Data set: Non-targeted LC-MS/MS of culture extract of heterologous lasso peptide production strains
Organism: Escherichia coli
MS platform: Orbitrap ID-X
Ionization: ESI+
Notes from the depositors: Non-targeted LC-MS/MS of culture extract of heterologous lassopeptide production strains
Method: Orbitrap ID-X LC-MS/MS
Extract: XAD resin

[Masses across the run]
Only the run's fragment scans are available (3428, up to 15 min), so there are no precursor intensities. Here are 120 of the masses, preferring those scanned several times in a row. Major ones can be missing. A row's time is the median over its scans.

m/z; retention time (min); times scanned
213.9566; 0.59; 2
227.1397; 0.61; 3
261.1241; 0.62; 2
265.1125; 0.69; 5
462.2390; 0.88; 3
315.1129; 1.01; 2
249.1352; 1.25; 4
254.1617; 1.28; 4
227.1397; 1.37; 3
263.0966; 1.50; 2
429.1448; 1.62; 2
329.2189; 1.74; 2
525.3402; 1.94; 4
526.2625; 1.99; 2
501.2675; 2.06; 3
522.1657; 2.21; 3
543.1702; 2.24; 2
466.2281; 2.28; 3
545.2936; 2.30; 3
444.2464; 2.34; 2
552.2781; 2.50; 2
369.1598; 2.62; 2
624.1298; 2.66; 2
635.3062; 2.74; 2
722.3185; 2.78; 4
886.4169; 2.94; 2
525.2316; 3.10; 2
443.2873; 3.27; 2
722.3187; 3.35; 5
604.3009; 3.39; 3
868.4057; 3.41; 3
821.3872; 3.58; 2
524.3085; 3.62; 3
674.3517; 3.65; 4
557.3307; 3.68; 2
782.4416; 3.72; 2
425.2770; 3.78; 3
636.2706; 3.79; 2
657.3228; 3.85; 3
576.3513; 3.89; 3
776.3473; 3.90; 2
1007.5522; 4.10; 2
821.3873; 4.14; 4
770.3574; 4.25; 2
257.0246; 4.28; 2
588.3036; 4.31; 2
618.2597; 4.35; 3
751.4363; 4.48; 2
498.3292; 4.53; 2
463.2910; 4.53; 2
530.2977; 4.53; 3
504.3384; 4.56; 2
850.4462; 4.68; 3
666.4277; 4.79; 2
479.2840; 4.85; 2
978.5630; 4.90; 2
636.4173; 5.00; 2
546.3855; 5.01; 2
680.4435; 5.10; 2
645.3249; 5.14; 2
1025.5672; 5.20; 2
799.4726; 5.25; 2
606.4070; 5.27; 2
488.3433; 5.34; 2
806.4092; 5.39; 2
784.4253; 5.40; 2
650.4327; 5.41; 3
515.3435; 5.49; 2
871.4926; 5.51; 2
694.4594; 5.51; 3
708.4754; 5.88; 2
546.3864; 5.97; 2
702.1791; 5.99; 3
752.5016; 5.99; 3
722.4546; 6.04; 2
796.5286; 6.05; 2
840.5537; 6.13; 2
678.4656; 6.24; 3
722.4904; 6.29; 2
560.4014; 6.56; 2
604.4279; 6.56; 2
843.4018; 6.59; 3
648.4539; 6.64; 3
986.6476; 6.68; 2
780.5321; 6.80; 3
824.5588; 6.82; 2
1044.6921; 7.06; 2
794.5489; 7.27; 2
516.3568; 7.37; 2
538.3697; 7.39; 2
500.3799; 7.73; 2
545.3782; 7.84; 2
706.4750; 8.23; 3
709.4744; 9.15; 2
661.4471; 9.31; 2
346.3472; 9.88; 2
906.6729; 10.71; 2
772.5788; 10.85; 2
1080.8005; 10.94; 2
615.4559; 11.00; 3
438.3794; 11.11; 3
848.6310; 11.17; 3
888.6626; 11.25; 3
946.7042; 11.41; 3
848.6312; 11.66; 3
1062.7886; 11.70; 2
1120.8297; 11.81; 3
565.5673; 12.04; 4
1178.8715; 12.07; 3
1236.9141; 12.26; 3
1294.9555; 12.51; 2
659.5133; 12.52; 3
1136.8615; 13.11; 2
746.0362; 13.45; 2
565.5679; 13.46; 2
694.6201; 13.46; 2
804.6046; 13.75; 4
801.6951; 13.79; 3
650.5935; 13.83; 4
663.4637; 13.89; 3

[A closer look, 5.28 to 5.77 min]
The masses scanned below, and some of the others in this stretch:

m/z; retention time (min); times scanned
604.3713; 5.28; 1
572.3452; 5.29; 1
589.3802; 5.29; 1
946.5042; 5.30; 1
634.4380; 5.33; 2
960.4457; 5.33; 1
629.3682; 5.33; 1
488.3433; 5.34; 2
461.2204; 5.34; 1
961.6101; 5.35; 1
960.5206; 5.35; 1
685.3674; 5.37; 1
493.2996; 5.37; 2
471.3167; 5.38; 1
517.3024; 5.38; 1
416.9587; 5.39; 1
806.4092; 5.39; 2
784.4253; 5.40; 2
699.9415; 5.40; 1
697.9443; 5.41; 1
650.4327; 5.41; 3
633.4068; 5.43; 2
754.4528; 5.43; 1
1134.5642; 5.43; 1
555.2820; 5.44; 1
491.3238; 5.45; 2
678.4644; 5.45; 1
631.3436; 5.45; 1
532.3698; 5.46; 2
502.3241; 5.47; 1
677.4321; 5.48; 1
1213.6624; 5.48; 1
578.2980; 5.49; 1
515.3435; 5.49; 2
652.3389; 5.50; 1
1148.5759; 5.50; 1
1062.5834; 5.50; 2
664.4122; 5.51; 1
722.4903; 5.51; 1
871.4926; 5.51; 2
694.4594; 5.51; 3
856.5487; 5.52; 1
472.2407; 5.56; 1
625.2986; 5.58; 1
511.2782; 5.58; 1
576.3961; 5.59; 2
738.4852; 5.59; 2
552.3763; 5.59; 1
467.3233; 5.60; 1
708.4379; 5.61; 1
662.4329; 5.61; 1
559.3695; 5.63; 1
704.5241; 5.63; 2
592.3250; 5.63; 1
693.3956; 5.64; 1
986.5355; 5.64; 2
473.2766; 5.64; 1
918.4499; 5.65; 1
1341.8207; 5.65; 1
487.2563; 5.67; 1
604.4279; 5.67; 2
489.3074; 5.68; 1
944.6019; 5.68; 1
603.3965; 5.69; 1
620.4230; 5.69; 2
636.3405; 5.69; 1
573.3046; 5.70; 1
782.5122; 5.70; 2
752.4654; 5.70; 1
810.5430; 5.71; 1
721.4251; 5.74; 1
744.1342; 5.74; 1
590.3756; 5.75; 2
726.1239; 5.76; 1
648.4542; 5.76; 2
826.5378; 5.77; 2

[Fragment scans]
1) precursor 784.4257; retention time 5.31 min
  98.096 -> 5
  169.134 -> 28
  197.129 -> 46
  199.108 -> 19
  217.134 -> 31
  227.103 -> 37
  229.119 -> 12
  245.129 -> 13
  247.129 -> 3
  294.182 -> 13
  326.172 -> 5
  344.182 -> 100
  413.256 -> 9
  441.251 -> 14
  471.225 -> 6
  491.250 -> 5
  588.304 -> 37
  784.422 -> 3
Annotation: Ion C39H58N7O10+, likely [M+H]+ of C39H57N7O10; structure open. Confidence 0.96. Likely class: Carboxylic acids and derivatives.
Candidates for C39H57N7O10 [M+H]+, with the chance of each: CC(C)C(NC(=O)C(CCC(=O)O)NC(=O)C1CCCN1C(=O)C(Cc1ccccc1)NC(=O)C1CCCN1C(=O)C(NC(=O)C1CCCN1)C(C)C)C(=O)O (in silico), p=7%; CC(C)C(N)C(=O)N1CCCC1C(=O)N1CCCC1C(=O)NC(Cc1ccccc1)C(=O)N1CCCC1C(=O)NC(CCC(=O)O)C(=O)NC(C(=O)O)C(C)C (in silico), p=4%; something else, p=89%
Assigned peaks: 98.096 = C6H12N+; 169.134 = C9H17N2O+; 197.129 = C10H17N2O2+; 199.108 = C9H15N2O3+; 217.134 = C13H17N2O+; 245.129 = C14H17N2O2+; 294.182 = C15H24N3O3+; 471.225 = C24H31N4O6+; 491.250 = C24H35N4O7+; 588.304 = C29H42N5O8+; 784.422 = C39H58N7O10+ (precursor)

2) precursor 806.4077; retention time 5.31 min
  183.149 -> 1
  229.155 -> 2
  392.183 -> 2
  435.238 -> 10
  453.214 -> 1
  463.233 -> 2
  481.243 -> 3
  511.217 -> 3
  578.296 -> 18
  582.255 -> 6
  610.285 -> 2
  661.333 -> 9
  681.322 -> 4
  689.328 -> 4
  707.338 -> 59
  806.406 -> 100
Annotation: Appears at about the same time as scan 1, and together they fit one molecule, C39H57N7O10, as [M+H]+ there and [M+Na]+ here. Going by this scan only: Best ion formula, uncertain: C41H56N7O10+. This scan alone may not settle the call. Confidence 0.73.
Assigned peaks: 582.255 = C29H36N5O8+; 689.328 = C36H45N6O8+; 707.338 = C36H47N6O9+ (loss of C5H9NO); 806.406 = C41H56N7O10+ (precursor)

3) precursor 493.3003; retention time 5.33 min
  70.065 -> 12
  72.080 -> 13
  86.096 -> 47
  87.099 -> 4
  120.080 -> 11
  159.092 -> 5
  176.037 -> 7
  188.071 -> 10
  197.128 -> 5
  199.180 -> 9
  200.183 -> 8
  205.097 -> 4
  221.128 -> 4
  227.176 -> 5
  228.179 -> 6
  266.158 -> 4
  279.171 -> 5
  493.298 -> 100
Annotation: Low-mass fragments fit 159.092 C10H11N2+, 120.080 C8H10N+, 86.096 C5H12N+, 72.080 C4H10N+, 70.065 C4H8N+.

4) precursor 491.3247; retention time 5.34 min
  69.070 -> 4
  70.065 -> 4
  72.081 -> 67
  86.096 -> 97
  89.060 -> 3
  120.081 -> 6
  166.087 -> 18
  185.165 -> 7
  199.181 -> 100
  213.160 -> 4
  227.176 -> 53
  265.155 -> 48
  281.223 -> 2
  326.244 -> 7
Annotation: Ion C26H43N4O5+, likely [M+H]+ of C26H42N4O5; structure open. Confidence 0.99. Likely class: Polypeptides.
Candidates for C26H42N4O5 [M+H]+, with the chance of each: CC(C)CC(N)C(=O)NC(CC(C)C)C(=O)NC(C(=O)NC(Cc1ccccc1)C(=O)O)C(C)C, p=13%; CCC(C)C(NC(=O)C(N)CC(C)C)C(=O)NC(C(=O)NC(Cc1ccccc1)C(=O)O)C(C)C (in silico), p=3%; something else, p=84%
Assigned peaks: 69.070 = C5H9+; 70.065 = C4H8N+; 72.081 = C4H10N+; 86.096 = C5H12N+; 120.081 = C8H10N+; 166.087 = C9H12NO2+; 185.165 = C10H21N2O+; 199.181 = C11H23N2O+; 213.160 = C11H21N2O2+; 227.176 = C12H23N2O2+; 265.155 = C14H21N2O3+; 326.244 = C17H32N3O3+

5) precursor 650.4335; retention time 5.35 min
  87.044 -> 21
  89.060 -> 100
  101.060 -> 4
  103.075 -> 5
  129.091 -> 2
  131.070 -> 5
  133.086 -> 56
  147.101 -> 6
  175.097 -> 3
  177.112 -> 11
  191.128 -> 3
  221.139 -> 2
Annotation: Ion C29H64NO14+, likely [M+NH4]+ of C29H60O14; structure open. Confidence 0.92. Likely class: Organooxygen compounds.
Assigned peaks: 87.044 = C4H7O2+; 89.060 = C4H9O2+; 101.060 = C5H9O2+; 103.075 = C5H11O2+; 131.070 = C6H11O3+; 147.101 = C7H15O3+; 177.112 = C8H17O4+

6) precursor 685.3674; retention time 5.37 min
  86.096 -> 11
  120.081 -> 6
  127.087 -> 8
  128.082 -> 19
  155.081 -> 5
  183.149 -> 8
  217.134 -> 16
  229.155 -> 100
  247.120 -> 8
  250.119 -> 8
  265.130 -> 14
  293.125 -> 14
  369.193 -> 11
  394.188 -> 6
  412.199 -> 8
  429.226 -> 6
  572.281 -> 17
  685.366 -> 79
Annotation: Low-mass fragments fit 128.082 C5H10N3O+, 127.087 C6H11N2O+, 120.081 C8H10N+, 86.096 C5H12N+.

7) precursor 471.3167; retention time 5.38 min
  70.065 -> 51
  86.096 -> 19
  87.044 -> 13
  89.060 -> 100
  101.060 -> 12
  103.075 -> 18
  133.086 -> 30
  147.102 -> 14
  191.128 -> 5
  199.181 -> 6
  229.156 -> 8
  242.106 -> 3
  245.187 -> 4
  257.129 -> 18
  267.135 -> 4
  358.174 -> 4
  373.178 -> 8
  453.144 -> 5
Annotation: Low-mass fragments fit 147.102 C7H15O3+, 103.075 C5H11O2+, 101.060 C5H9O2+, 89.060 C4H9O2+, 87.044 C4H7O2+, 86.096 C5H12N+, 70.065 C4H8N+.

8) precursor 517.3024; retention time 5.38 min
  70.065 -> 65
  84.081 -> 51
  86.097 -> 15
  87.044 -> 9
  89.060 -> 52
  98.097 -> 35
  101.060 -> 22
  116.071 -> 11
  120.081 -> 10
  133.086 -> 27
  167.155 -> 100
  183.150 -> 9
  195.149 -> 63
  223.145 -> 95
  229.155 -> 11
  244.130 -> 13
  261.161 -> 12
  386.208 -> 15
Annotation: Low-mass fragments fit 167.155 C10H19N2+, 120.081 C8H10N+, 116.071 C5H10NO2+, 101.060 C5H9O2+, 98.097 C6H12N+, 89.060 C4H9O2+, 87.044 C4H7O2+, 86.097 C5H12N+, 84.081 C5H10N+, 70.065 C4H8N+. Candidate ion formulas, none certain: C27H41N4O6+ 0.13.

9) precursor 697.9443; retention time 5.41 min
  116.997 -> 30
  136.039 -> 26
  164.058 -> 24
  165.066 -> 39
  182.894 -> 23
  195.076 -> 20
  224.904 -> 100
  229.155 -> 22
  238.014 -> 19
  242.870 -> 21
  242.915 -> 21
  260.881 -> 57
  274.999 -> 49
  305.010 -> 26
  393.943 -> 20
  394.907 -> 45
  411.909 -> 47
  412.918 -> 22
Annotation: Unassigned.

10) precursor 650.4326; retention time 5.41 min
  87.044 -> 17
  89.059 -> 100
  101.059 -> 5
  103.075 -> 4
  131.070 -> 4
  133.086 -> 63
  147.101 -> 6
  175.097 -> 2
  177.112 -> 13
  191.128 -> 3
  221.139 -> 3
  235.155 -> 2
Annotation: Ion C29H64NO14+, likely [M+NH4]+ of C29H60O14; structure open. Confidence 0.92. Likely class: Organooxygen compounds.
Assigned peaks: 87.044 = C4H7O2+; 89.059 = C4H9O2+; 101.059 = C5H9O2+; 103.075 = C5H11O2+; 147.101 = C7H15O3+; 177.112 = C8H17O4+

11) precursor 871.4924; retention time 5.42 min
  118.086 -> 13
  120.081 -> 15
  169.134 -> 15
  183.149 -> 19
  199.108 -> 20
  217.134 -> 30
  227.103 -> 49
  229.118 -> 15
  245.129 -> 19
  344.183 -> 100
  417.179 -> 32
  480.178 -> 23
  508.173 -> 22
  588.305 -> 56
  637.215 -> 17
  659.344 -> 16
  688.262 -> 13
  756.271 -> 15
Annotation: Ion C43H67N8O11+, likely [M+H]+ of C43H66N8O11; structure open. This scan alone may not settle the call. Confidence 0.89.
Assigned peaks: 118.086 = C5H12NO2+; 120.081 = C8H10N+; 169.134 = C9H17N2O+; 183.149 = C10H19N2O+; 199.108 = C9H15N2O3+; 217.134 = C13H17N2O+; 229.118 = C10H17N2O4+; 245.129 = C14H17N2O2+; 480.178 = C25H26N3O7+; 659.344 = C36H51O11+

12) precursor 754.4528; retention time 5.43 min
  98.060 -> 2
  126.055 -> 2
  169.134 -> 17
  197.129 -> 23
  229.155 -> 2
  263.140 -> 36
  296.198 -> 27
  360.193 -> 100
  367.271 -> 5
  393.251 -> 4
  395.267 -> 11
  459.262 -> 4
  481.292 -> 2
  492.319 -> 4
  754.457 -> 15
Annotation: Best ion formula, uncertain: C39H60N7O8+. Confidence 0.69.
Candidates for C39H59N7O8 [M+H]+, with the chance of each: CC(C)C(NC(=O)C1CCCN1)C(=O)NC(C(=O)NC(C(=O)N1CCCC1C(=O)N1CCCC1C(=O)NC(Cc1ccccc1)C(=O)O)C(C)C)C(C)C (in silico), p=7%; CC(C)C(N)C(=O)N1CCCC1C(=O)NC(C(=O)NC(C(=O)N1CCCC1C(=O)N1CCCC1C(=O)NC(Cc1ccccc1)C(=O)O)C(C)C)C(C)C (in silico), p=3%; something else, p=90%
Assigned peaks: 169.134 = C9H17N2O+; 197.129 = C10H17N2O2+; 263.140 = C14H19N2O3+; 296.198 = C15H26N3O3+; 459.262 = C24H35N4O5+; 754.457 = C39H60N7O8+ (precursor)

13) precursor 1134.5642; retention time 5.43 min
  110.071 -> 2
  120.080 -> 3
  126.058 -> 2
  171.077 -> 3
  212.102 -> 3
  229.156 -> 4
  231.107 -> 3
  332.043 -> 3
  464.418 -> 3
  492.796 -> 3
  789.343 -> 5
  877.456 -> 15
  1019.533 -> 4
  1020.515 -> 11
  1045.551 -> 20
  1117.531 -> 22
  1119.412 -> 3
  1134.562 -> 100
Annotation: Low-mass fragments fit 171.077 C7H11N2O3+, 120.080 C8H10N+, 110.071 C5H8N3+.

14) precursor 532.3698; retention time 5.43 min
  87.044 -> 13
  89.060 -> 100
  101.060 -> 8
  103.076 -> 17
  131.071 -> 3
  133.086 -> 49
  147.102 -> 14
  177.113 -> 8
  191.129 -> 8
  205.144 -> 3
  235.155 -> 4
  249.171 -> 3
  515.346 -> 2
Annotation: Ion C24H54NO11+, likely [M+NH4]+ of C24H50O11; structure open. Confidence 0.97. Likely class: Organooxygen compounds.
Candidates for C24H50O11 [M+NH4]+, with the chance of each: COCCOCCOCCOCCOCCOCCOCCOCCOCCOCCOC(C)C, p=11%; something else, p=89%
Assigned peaks: 87.044 = C4H7O2+; 89.060 = C4H9O2+; 101.060 = C5H9O2+; 103.076 = C5H11O2+; 147.102 = C7H15O3+; 177.113 = C8H17O4+; 191.129 = C9H19O4+

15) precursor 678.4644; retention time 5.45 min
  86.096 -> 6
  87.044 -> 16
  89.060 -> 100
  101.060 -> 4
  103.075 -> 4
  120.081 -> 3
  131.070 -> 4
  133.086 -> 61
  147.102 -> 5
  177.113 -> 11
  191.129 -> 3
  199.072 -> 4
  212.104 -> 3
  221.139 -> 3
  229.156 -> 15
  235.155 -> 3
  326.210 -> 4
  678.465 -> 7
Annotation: Ion C31H68NO14+, likely [M+NH4]+ of C31H64O14; structure open. Confidence 0.90. Likely class: Organooxygen compounds.
Assigned peaks: 87.044 = C4H7O2+; 89.060 = C4H9O2+; 101.060 = C5H9O2+; 103.075 = C5H11O2+; 147.102 = C7H15O3+; 177.113 = C8H17O4+; 678.465 = C31H68NO14+ (precursor)

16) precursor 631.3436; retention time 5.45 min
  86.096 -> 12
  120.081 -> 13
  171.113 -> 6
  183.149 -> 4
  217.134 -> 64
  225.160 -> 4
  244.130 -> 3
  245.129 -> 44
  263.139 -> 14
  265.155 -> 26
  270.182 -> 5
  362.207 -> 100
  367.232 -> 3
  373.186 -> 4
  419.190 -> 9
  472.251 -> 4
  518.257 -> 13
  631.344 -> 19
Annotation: Low-mass fragments fit 171.113 C8H15N2O2+, 120.081 C8H10N+, 86.096 C5H12N+.

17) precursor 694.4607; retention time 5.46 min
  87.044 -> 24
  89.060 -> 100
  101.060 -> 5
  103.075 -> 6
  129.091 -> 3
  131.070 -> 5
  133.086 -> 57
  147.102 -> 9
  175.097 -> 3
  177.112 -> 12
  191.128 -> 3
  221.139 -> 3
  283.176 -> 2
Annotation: Ion C31H68NO15+, likely [M+NH4]+ of C31H64O15; structure open. Confidence 0.85. Likely class: Organooxygen compounds.
Assigned peaks: 87.044 = C4H7O2+; 89.060 = C4H9O2+; 101.060 = C5H9O2+; 103.075 = C5H11O2+; 131.070 = C6H11O3+; 147.102 = C7H15O3+; 177.112 = C8H17O4+

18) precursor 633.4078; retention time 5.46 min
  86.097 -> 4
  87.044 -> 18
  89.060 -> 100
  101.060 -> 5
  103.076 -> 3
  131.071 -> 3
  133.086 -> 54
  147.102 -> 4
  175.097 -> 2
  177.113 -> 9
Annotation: Appears at about the same time as scan 5, and together they fit one molecule, C29H60O14, as [M+NH4]+ there and [M+H]+ here. So this ion is probably C29H61O14+.
Assigned peaks: 87.044 = C4H7O2+; 89.060 = C4H9O2+; 101.060 = C5H9O2+; 147.102 = C7H15O3+; 177.113 = C8H17O4+

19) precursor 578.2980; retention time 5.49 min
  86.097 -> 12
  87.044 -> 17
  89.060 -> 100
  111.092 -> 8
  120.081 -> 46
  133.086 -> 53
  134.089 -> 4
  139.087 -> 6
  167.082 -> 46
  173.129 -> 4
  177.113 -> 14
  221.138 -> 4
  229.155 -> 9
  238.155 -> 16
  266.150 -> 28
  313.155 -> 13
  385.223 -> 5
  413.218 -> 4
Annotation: Low-mass fragments fit 167.082 C8H11N2O2+, 139.087 C7H11N2O+, 120.081 C8H10N+, 111.092 C6H11N2+, 89.060 C4H9O2+, 87.044 C4H7O2+, 86.097 C5H12N+.

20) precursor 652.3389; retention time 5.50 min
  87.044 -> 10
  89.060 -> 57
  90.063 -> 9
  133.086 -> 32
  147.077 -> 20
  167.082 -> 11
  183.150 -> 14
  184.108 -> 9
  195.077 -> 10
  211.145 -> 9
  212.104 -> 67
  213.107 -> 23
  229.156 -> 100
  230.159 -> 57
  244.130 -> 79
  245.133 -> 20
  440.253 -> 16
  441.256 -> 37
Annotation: Ion C30H47N6O10+, likely [M+H]+ of C30H46N6O10; structure open. The selected precursor is its M+1 isotope peak. Confidence 0.70.

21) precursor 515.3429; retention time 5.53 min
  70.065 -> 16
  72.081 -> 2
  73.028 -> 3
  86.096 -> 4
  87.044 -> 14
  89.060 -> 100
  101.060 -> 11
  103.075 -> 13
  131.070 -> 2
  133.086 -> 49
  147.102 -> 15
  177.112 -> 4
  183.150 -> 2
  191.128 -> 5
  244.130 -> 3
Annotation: Comes out with scan 14, and the two masses fit one molecule, C24H50O11, as [M+NH4]+ there and [M+H]+ here. From this scan alone: Low-mass fragments fit 147.102 C7H15O3+, 103.075 C5H11O2+, 101.060 C5H9O2+, 89.060 C4H9O2+, 87.044 C4H7O2+, 70.065 C4H8N+.

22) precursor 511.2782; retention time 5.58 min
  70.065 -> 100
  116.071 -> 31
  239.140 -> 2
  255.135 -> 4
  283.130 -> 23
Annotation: Low-mass fragments fit 116.071 C5H10NO2+, 70.065 C4H8N+. Candidate ion formulas, none certain: C24H39N4O8+ 0.09.

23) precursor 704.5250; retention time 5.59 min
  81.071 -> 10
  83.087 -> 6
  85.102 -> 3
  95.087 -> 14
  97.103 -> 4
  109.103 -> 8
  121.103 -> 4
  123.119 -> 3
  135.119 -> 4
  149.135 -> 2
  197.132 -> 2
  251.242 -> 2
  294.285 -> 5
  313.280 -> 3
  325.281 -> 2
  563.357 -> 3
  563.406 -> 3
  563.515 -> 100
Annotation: Composition C38H75NO8P+; not identified further. Confidence 0.91. Likely class: Glycerophospholipids.
Assigned peaks: 563.515 = C33H72O4P+

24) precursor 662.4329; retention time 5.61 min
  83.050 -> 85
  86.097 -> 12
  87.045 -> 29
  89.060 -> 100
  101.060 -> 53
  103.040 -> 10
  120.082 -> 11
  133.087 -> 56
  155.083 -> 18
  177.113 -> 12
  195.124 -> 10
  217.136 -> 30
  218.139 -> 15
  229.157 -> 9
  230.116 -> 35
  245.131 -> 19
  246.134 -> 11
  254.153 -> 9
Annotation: Best ion formula, uncertain: C30H64NO14+. The call may need more than this one scan. Confidence 0.65.
Candidates for C30H60O14 [M+NH4]+, with the chance of each: C=CCOCCOCCOCCOCCOCCOCCOCCOCCOCCOCCOCCOCCOCCOC, p=10%; something else, p=90%
Assigned peaks: 83.050 = C5H7O+; 87.045 = C4H7O2+; 89.060 = C4H9O2+; 101.060 = C5H9O2+; 103.040 = C4H7O3+; 246.134 = C11H20NO5+

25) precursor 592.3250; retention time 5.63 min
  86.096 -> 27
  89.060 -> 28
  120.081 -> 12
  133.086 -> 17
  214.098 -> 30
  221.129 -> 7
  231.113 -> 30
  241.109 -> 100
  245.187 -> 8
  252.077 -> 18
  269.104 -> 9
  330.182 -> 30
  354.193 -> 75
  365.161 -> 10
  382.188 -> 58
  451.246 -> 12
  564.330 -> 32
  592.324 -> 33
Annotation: Best ion formula, uncertain: C31H42N7O5+. Confidence 0.56.
Assigned peaks: 86.096 = C5H12N+; 120.081 = C8H10N+; 214.098 = C12H12N3O+; 221.129 = C12H17N2O2+; 231.113 = C13H15N2O2+; 241.109 = C13H13N4O+; 245.187 = C12H25N2O3+; 252.077 = C14H10N3O2+; 269.104 = C14H13N4O2+; 330.182 = C18H24N3O3+; 354.193 = C19H24N5O2+; 365.161 = C20H21N4O3+; 382.188 = C20H24N5O3+; 451.246 = C24H31N6O3+; 564.330 = C30H42N7O4+ (loss of CO); 592.324 = C31H42N7O5+ (precursor)

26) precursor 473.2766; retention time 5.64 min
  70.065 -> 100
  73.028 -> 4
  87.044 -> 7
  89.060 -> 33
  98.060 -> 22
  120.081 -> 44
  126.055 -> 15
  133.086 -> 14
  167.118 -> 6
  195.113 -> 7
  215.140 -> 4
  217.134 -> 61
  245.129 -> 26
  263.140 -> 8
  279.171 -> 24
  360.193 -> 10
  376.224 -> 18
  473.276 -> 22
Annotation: Ion C25H37N4O5+, likely [M+H]+ of C25H36N4O5; structure open. Confidence 0.98. Likely class: Polypeptides.
Candidates for C25H36N4O5 [M+H]+, with the chance of each: CC(C)CC(NC(=O)C(Cc1ccccc1)NC(=O)C1CCCN1C(=O)C1CCCN1)C(=O)O (in silico), p=16%; CCC(C)C(NC(=O)C(Cc1ccccc1)NC(=O)C1CCCN1C(=O)C1CCCN1)C(=O)O (in silico), p=7%; something else, p=77%
Assigned peaks: 70.065 = C4H8N+; 73.028 = C3H5O2+; 87.044 = C4H7O2+; 98.060 = C5H8NO+; 120.081 = C8H10N+; 126.055 = C6H8NO2+; 167.118 = C9H15N2O+; 195.113 = C10H15N2O2+; 215.140 = C10H19N2O3+; 217.134 = C13H17N2O+; 245.129 = C14H17N2O2+; 263.140 = C14H19N2O3+; 279.171 = C15H23N2O3+; 360.193 = C19H26N3O4+; 376.224 = C20H30N3O4+ (loss of C5H7NO); 473.276 = C25H37N4O5+ (precursor)

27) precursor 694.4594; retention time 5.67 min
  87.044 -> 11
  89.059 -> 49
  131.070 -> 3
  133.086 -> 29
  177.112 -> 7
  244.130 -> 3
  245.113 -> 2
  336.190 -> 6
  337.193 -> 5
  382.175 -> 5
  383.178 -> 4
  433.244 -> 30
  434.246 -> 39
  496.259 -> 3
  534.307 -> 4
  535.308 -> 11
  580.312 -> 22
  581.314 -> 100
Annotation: Best ion formula, uncertain: C31H68NO15+. This scan alone may not settle the call.

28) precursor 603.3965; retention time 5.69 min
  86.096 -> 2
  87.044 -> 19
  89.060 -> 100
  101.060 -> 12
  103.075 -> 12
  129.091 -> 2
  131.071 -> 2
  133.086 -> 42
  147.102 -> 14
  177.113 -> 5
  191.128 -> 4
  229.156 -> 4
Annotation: [M+H]+ of C28H58O13; a weak lead is OCCOCCOCCOCCOCCOCCCCOCCCCOCCOCCOCCOCCOCCO or something close to it. Confidence 0.51. Likely class: Organooxygen compounds.
Assigned peaks: 87.044 = C4H7O2+; 89.060 = C4H9O2+; 101.060 = C5H9O2+; 103.075 = C5H11O2+; 147.102 = C7H15O3+; 177.113 = C8H17O4+; 191.128 = C9H19O4+

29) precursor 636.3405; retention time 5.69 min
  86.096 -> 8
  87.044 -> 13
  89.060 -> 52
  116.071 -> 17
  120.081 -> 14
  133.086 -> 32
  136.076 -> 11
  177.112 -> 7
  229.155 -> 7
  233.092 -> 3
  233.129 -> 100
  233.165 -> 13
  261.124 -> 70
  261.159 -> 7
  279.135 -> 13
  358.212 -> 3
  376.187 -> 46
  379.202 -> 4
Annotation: Ion C34H46N5O7+, likely [M+H]+ of C34H45N5O7; structure open. Confidence 1.00.
Assigned peaks: 86.096 = C5H12N+; 87.044 = C4H7O2+; 116.071 = C5H10NO2+; 120.081 = C8H10N+; 136.076 = C8H10NO+; 229.155 = C11H21N2O3+; 233.129 = C13H17N2O2+; 233.165 = C14H21N2O+; 261.124 = C14H17N2O3+; 261.159 = C15H21N2O2+; 279.135 = C14H19N2O4+; 376.187 = C19H26N3O5+; 379.202 = C23H27N2O3+

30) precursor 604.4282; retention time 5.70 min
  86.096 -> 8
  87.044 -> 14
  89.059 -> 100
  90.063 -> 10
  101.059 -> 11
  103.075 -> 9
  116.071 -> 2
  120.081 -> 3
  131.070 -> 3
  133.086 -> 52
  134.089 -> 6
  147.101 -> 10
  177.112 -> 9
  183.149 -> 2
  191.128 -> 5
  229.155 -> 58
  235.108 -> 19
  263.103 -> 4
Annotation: Ion C28H62NO12+, likely [M+NH4]+ of C28H58O12; structure open. Confidence 0.85. Likely class: Organooxygen compounds.
Assigned peaks: 87.044 = C4H7O2+; 89.059 = C4H9O2+; 101.059 = C5H9O2+; 103.075 = C5H11O2+; 147.101 = C7H15O3+; 177.112 = C8H17O4+; 191.128 = C9H19O4+

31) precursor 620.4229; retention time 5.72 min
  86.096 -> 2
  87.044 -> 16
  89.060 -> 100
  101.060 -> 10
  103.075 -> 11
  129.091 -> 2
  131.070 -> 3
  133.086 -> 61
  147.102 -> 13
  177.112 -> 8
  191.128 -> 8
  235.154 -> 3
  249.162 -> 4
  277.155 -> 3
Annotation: Appears at about the same time as scan 28, and the two masses fit one molecule, C28H58O13, as [M+H]+ there and [M+NH4]+ here. The ion is then C28H62NO13+.
Assigned peaks: 87.044 = C4H7O2+; 89.060 = C4H9O2+; 101.060 = C5H9O2+; 103.075 = C5H11O2+; 147.102 = C7H15O3+; 177.112 = C8H17O4+; 191.128 = C9H19O4+

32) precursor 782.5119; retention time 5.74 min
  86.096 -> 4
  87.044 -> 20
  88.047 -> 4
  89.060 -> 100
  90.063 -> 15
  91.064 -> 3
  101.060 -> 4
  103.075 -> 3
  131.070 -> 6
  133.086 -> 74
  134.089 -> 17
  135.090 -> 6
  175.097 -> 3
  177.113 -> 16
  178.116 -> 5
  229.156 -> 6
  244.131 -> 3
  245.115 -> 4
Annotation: Best ion formula, uncertain: C35H76NO17+. Confidence 0.63.
Assigned peaks: 87.044 = C4H7O2+; 89.060 = C4H9O2+; 101.060 = C5H9O2+; 131.070 = C6H11O3+; 177.113 = C8H17O4+

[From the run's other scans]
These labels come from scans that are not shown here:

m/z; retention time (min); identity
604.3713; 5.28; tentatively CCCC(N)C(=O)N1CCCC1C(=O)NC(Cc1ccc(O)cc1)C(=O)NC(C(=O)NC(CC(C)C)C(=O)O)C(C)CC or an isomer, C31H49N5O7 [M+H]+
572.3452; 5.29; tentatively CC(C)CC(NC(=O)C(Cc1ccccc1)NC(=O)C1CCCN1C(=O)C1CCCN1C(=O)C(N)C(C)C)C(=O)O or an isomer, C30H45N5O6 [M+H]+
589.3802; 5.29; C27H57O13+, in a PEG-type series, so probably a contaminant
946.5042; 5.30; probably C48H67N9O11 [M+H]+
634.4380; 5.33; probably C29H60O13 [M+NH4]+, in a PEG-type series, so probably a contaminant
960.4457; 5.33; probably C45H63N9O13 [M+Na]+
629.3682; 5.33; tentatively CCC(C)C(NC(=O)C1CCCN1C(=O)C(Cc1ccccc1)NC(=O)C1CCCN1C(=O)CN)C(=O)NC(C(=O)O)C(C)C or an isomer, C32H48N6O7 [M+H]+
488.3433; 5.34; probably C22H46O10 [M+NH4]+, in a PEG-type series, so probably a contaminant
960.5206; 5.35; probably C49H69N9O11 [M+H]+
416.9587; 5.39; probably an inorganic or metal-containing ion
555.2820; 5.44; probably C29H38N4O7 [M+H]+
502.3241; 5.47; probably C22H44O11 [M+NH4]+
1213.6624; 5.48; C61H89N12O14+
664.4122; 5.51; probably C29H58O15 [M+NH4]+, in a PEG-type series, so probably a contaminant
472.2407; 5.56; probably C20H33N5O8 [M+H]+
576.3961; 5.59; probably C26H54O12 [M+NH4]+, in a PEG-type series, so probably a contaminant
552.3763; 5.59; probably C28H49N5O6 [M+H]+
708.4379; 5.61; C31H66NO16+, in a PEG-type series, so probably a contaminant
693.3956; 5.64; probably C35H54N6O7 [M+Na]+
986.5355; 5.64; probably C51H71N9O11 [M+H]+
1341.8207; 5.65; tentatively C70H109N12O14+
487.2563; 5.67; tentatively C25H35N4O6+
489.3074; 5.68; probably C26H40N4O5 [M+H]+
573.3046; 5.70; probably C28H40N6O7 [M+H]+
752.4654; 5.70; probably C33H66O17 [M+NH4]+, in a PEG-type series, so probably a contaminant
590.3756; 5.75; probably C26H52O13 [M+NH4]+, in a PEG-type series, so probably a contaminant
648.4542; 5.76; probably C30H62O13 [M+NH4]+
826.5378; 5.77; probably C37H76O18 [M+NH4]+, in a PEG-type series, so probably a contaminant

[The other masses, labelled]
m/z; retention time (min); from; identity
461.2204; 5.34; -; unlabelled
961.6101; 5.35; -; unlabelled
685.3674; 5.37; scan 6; unlabelled
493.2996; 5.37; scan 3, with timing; probably [M+Na]+ of the molecule that gives 488.3433 (C22H46O10), in a PEG-type series, so probably a contaminant
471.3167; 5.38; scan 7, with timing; probably [M+H]+ of the molecule that gives 488.3433 (C22H46O10), in a PEG-type series, so probably a contaminant
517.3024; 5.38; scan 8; unlabelled
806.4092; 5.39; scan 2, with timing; tentatively C41H56N7O10+, though it may just be [M+Na]+ of the molecule that gives 784.4253 (C39H57N7O10)
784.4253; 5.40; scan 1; probably C39H57N7O10 [M+H]+
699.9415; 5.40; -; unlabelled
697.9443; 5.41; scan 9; unlabelled
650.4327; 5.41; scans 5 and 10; probably C29H60O14 [M+NH4]+, in a PEG-type series, so probably a contaminant
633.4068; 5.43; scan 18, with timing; probably [M+H]+ of the molecule that gives 650.4327 (C29H60O14), in a PEG-type series, so probably a contaminant
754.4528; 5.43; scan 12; tentatively C39H60N7O8+
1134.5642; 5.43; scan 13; unlabelled
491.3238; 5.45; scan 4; probably C26H42N4O5 [M+H]+
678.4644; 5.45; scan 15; probably C31H64O14 [M+NH4]+
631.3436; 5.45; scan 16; unlabelled
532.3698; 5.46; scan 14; probably C24H50O11 [M+NH4]+, in a PEG-type series, so probably a contaminant
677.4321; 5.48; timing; probably [M+H]+ of the molecule that gives 694.4594 (C31H64O15), in a PEG-type series, so probably a contaminant
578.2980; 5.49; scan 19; unlabelled
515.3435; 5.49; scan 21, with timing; probably [M+H]+ of the molecule that gives 532.3698 (C24H50O11), in a PEG-type series, so probably a contaminant
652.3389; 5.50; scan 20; perhaps an isotope peak of C30H47N6O10+
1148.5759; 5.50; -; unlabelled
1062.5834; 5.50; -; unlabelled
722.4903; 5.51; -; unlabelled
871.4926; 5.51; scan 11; probably C43H66N8O11 [M+H]+
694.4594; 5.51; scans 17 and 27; probably C31H64O15 [M+NH4]+, in a PEG-type series, so probably a contaminant
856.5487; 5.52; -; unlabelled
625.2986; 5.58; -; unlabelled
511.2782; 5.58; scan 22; unlabelled
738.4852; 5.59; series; probably a PEG-type polymer or detergent, one of a series 44.026 Da apart in neutral mass
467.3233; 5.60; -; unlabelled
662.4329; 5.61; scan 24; tentatively C30H64NO14+
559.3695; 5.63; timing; probably [M+H]+ of the molecule that gives 576.3961 (C26H54O12), in a PEG-type series, so probably a contaminant
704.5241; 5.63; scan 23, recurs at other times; C38H75NO8P+ (perhaps background, or a peak's tail)
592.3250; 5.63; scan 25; tentatively C31H42N7O5+
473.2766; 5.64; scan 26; probably C25H36N4O5 [M+H]+
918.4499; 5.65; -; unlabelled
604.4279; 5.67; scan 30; probably C28H58O12 [M+NH4]+
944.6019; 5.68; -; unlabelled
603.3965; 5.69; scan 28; tentatively OCCOCCOCCOCCOCCOCCCCOCCCCOCCOCCOCCOCCOCCO or an isomer, C28H58O13 [M+H]+, usually a lab contaminant
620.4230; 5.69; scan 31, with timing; probably [M+NH4]+ of the molecule that gives 603.3965 (tentatively OCCOCCOCCOCCOCCOCCCCOCCCCOCCOCCOCCOCCOCCO or an isomer), usually a lab contaminant
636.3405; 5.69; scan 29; probably C34H45N5O7 [M+H]+
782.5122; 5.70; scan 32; tentatively C35H76NO17+, in a PEG-type series, so probably a contaminant
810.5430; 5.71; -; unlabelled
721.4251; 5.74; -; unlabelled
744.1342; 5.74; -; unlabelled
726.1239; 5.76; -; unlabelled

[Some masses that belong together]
- At 5.34 min, 3 masses probably come from one molecule, C22H46O10, in a PEG-type series, so probably a contaminant: 488.3433 [M+NH4]+, 471.3167 [M+H]+ and 493.2996 [M+Na]+.
- At 5.41 min, 2 masses probably come from one molecule, C29H60O14, in a PEG-type series, so probably a contaminant: 650.4327 [M+NH4]+ and 633.4068 [M+H]+.
- At 5.46 min, 2 masses probably come from one molecule, C24H50O11, in a PEG-type series, so probably a contaminant: 532.3698 [M+NH4]+ and 515.3435 [M+H]+.
- At 5.51 min, 2 masses probably come from one molecule, C31H64O15, in a PEG-type series, so probably a contaminant: 694.4594 [M+NH4]+ and 677.4321 [M+H]+.
- At 5.59 min, 2 masses probably come from one molecule, C26H54O12, in a PEG-type series, so probably a contaminant: 576.3961 [M+NH4]+ and 559.3695 [M+H]+.
- At 5.69 min, 2 masses probably come from one molecule, tentatively OCCOCCOCCOCCOCCOCCCCOCCCCOCCOCCOCCOCCOCCO or an isomer (C28H58O13), usually a lab contaminant: 603.3965 [M+H]+ and 620.4230 [M+NH4]+.